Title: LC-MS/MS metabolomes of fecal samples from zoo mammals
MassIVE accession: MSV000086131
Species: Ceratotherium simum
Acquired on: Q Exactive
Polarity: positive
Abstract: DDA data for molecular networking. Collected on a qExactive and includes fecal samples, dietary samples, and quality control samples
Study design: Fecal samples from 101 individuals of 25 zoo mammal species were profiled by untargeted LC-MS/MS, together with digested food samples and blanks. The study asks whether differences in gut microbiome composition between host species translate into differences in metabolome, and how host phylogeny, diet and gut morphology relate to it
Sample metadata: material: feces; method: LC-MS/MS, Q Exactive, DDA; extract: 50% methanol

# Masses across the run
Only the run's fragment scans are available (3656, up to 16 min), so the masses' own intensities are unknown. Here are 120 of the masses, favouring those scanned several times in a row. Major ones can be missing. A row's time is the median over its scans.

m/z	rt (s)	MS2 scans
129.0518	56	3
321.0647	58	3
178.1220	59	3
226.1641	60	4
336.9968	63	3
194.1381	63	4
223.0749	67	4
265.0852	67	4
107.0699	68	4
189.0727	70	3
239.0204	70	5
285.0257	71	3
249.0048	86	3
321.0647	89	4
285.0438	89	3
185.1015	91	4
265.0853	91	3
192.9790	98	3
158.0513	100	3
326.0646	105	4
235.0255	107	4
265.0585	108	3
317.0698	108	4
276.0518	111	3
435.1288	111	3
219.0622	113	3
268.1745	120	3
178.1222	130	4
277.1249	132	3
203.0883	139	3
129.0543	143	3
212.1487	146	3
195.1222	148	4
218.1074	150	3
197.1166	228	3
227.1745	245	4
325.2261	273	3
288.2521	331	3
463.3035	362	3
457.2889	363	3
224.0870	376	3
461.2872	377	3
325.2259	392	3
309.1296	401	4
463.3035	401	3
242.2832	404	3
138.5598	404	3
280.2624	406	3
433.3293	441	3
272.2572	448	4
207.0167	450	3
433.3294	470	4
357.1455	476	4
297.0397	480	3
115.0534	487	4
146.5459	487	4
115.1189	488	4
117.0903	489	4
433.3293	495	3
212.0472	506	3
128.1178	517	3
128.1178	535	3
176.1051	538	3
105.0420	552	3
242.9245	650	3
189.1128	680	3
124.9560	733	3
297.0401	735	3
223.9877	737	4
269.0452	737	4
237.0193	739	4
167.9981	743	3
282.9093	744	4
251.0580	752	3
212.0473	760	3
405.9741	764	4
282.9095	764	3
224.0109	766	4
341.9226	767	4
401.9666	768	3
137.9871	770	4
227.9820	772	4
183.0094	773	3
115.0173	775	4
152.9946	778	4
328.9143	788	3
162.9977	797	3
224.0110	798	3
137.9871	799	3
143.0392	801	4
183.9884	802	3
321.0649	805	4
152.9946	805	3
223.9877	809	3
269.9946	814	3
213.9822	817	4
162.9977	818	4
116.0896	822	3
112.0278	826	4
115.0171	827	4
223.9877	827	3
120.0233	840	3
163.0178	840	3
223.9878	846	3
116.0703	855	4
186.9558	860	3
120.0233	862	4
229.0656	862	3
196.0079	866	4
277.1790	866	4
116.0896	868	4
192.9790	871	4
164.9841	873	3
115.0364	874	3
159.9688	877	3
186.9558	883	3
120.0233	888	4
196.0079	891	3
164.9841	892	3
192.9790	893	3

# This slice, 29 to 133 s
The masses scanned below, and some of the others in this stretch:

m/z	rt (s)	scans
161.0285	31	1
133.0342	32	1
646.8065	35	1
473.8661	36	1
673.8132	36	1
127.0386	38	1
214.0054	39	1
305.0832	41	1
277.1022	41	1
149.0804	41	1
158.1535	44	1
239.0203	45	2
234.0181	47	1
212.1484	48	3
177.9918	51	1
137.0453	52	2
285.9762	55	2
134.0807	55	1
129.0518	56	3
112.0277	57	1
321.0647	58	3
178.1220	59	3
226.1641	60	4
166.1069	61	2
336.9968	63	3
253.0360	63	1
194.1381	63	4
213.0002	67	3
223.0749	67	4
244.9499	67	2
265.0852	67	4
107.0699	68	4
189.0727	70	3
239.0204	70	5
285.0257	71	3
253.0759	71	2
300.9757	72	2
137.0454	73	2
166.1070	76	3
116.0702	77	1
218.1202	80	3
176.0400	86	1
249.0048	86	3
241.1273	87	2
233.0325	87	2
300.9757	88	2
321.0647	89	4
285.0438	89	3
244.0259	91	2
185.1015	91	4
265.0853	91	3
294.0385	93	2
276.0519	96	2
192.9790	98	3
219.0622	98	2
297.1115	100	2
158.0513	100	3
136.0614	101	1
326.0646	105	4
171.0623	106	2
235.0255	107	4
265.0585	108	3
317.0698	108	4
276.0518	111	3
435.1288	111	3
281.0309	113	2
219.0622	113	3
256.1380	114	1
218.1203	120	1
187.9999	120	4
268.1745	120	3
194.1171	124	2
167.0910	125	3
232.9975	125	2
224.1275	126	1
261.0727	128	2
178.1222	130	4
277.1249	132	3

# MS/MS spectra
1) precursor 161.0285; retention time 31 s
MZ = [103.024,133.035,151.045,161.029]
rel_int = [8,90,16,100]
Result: Likely magnesium adduct ion: MgC4H9O5+.

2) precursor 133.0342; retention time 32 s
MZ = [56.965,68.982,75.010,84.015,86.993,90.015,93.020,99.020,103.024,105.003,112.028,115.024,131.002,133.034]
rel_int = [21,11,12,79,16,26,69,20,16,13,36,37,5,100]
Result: Likely magnesium adduct ion: MgC3H9O4+.

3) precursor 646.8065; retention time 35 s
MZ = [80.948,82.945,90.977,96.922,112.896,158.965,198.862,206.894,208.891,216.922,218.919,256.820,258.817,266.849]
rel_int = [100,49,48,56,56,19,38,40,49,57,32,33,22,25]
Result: Reads as inorganic or metal-containing ion.

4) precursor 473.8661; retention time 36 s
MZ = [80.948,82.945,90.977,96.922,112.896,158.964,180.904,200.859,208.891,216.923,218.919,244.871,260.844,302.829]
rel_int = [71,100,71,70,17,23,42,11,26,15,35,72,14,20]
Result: Reads as inorganic or metal-containing ion.

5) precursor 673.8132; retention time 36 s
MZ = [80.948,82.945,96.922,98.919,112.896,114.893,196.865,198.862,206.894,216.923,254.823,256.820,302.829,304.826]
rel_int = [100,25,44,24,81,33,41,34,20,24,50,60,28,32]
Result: Reads as inorganic or metal-containing ion.

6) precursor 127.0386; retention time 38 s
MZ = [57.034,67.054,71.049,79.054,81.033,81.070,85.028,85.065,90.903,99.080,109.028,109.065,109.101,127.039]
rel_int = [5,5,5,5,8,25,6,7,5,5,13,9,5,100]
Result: Ion formula C6H7O3+; adduct and structure open.

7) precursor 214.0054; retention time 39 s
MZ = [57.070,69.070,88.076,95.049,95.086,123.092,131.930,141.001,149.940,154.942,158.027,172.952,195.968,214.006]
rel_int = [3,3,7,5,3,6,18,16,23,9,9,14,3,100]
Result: No annotation.

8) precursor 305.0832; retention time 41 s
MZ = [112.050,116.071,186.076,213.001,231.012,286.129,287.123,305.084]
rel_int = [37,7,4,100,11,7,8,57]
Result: Low-mass fragments fit 112.050 C4H6N3O+.

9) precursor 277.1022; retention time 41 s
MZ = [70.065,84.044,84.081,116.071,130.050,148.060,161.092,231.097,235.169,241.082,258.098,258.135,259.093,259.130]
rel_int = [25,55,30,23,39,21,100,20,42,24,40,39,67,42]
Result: Ion C10H17N2O7+, likely [M+H]+ of C10H16N2O7; structure open.
Peak assignments:
70.065 C4H8N+
84.044 C4H6NO+
84.081 C5H10N+
116.071 C5H10NO2+
130.050 C5H8NO3+
148.060 C5H10NO4+
161.092 C6H13N2O3+
231.097 C9H15N2O5+
241.082 C10H13N2O5+
259.093 C10H15N2O6+

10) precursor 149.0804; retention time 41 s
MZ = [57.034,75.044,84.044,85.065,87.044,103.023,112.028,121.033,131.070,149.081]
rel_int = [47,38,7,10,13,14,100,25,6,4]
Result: Ion formula C6H13O4+; adduct and structure open. Some main peaks are unassigned, so the spectrum may be mixed.

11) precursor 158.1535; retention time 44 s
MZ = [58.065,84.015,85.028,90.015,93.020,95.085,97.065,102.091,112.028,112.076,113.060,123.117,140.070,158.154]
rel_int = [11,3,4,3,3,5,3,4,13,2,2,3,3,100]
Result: Best ion formula, uncertain: C9H20NO+.

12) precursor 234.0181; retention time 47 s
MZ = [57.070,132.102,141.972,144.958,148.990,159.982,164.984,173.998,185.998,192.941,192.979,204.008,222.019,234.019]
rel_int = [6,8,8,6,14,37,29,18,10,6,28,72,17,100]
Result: Likely iron adduct ion: FeC7H14O5+.

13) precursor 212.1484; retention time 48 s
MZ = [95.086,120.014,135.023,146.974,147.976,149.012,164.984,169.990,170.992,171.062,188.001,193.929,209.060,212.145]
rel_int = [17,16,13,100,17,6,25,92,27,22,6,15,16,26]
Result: Best ion formula, uncertain: C8H22NO5+. Another ion of the same compound would help confirm this. Some main peaks are unassigned, so the spectrum may be mixed.

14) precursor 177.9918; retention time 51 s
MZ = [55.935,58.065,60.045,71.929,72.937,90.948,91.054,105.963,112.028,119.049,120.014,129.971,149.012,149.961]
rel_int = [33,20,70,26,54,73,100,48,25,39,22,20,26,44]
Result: Reads as inorganic or metal-containing ion.

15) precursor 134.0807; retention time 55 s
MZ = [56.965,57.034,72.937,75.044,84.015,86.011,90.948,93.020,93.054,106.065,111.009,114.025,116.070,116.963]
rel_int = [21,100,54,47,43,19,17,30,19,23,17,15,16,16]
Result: Ion formula C5H12NO3+; adduct and structure open. Some main peaks are unassigned, so the spectrum may be mixed.

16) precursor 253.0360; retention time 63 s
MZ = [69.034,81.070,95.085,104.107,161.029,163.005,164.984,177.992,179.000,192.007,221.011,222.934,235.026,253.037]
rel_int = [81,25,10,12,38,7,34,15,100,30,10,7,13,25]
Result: Precursor loses H2O to 235.026, CH4O to 221.011. Low-mass fragments fit 95.085 C7H11+, 81.070 C6H9+, 69.034 C4H5O+.

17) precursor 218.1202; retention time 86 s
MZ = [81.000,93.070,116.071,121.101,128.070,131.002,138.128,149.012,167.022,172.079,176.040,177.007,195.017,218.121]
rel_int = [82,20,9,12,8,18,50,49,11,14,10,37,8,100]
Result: Best ion formula, uncertain: C10H20NO2S+.
Structure candidates for C10H19NO2S [M+H]+, most likely first:
9-methylsulfonylnonanenitrile, CS(=O)(=O)CCCCCCCCC#N: 0.44
none of these: 0.56
Peak assignments:
81.000 CH5O2S+
93.070 C7H9+
116.071 C5H10NO2+
121.101 C9H13+
128.070 C6H10NO2+
138.128 C9H16N+
172.079 C8H14NOS+
218.121 C10H20NO2S+ precursor

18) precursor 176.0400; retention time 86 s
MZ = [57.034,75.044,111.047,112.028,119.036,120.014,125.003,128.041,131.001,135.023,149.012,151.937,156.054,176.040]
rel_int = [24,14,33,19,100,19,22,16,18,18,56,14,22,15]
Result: No confident match or formula.

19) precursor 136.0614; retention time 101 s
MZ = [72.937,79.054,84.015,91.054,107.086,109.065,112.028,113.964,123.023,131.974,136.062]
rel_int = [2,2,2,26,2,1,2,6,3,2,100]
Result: Best ion formula, uncertain: C5H6N5+.

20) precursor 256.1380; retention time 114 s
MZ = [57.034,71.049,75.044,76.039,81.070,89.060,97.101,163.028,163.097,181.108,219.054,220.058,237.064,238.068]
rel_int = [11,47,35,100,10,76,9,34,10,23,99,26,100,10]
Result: Best ion formula, uncertain: C9H22NO7+.

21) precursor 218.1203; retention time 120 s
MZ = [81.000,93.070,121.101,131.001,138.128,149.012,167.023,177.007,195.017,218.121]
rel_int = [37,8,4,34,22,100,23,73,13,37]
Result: Best ion formula, uncertain: C10H20NO2S+. Some main peaks are unassigned, so the spectrum may be mixed.

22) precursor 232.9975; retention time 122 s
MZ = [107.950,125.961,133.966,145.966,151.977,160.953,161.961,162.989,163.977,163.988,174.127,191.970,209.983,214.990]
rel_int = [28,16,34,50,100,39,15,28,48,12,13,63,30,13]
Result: Reads as inorganic or metal-containing ion.

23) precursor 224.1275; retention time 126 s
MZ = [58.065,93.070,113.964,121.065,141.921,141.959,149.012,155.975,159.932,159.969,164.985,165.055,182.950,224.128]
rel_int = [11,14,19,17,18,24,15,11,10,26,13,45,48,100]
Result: Best ion formula, uncertain: C12H18NO3+. A better scan would help confirm this.

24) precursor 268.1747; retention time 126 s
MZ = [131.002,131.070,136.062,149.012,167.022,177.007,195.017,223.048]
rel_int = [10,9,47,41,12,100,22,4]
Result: Low-mass fragments fit 136.062 C5H6N5+. Commonly read as 136.062 (protonated adenine), though other structures fit.

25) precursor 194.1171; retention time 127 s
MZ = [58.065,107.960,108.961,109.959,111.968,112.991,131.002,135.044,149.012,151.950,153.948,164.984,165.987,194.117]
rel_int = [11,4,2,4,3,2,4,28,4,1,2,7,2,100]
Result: Best ion formula, uncertain: C11H16NO2+.
Peak assignments:
58.065 C3H8N+
135.044 C8H7O2+
194.117 C11H16NO2+ precursor

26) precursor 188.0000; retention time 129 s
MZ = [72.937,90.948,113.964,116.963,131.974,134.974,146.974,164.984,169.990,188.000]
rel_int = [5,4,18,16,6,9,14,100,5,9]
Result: Reads as inorganic or metal-containing ion.

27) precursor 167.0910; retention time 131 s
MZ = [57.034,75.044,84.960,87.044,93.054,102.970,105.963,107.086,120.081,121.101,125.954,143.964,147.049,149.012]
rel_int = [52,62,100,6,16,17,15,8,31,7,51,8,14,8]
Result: Low-mass fragments fit 93.054 C3H9O3+, 75.044 C3H7O2+.

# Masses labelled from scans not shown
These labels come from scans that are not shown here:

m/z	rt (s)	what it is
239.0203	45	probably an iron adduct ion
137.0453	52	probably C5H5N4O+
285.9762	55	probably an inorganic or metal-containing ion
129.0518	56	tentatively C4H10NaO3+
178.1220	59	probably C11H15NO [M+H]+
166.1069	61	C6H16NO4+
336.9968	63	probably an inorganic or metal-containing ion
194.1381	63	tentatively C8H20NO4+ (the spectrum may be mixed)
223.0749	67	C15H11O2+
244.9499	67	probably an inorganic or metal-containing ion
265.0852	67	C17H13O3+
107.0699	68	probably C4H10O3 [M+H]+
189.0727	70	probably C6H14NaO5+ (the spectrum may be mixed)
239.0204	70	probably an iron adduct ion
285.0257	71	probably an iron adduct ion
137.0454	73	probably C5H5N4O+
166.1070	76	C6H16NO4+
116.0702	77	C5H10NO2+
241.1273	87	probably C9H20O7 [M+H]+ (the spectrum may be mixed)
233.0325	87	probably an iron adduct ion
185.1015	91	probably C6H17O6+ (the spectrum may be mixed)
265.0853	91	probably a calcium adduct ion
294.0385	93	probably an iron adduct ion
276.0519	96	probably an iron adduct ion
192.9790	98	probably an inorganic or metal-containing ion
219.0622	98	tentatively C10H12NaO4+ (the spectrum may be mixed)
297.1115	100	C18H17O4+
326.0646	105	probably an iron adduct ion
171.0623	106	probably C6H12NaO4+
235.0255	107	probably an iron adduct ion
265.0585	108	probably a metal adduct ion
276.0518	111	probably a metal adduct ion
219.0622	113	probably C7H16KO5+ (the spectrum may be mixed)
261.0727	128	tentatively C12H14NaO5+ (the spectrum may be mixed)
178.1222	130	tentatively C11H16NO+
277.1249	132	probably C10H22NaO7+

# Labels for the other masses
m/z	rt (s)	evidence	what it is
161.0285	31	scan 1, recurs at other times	probably a magnesium adduct ion (perhaps background, or a peak's tail)
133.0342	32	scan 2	probably a magnesium adduct ion
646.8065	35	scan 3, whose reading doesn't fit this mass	unassigned
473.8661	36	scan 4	probably an inorganic or metal-containing ion
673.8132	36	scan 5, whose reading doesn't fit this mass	unassigned
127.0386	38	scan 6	probably C6H7O3+
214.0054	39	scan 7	unassigned
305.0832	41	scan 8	unassigned
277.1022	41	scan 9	probably C10H16N2O7 [M+H]+
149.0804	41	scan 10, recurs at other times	probably C6H13O4+ (the spectrum may be mixed) (perhaps background, or a peak's tail)
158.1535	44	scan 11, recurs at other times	tentatively C9H20NO+ (perhaps background, or a peak's tail)
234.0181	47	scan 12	probably an iron adduct ion
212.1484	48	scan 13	tentatively C8H22NO5+ (the spectrum may be mixed)
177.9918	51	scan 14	probably an inorganic or metal-containing ion
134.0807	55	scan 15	probably C5H12NO3+ (the spectrum may be mixed)
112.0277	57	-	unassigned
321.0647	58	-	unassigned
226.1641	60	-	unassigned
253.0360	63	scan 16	unassigned
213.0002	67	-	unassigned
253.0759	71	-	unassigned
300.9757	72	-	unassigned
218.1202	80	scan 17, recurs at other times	tentatively C10H20NO2S+ (perhaps background, or a peak's tail)
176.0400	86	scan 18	unassigned
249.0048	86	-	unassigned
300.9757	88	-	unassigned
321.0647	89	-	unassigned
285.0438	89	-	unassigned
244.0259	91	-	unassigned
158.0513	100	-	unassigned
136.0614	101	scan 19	tentatively C5H6N5+
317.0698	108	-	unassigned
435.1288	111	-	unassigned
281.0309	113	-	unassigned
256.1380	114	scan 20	tentatively C9H22NO7+
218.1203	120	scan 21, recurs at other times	tentatively C10H20NO2S+ (the spectrum may be mixed) (perhaps background, or a peak's tail)
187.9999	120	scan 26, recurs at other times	probably an inorganic or metal-containing ion (perhaps background, or a peak's tail)
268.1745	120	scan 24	unassigned
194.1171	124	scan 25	tentatively C11H16NO2+
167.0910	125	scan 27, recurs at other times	unassigned (perhaps background, or a peak's tail)
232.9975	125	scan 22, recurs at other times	probably an inorganic or metal-containing ion (perhaps background, or a peak's tail)
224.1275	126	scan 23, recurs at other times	tentatively C12H18NO3+ (perhaps background, or a peak's tail)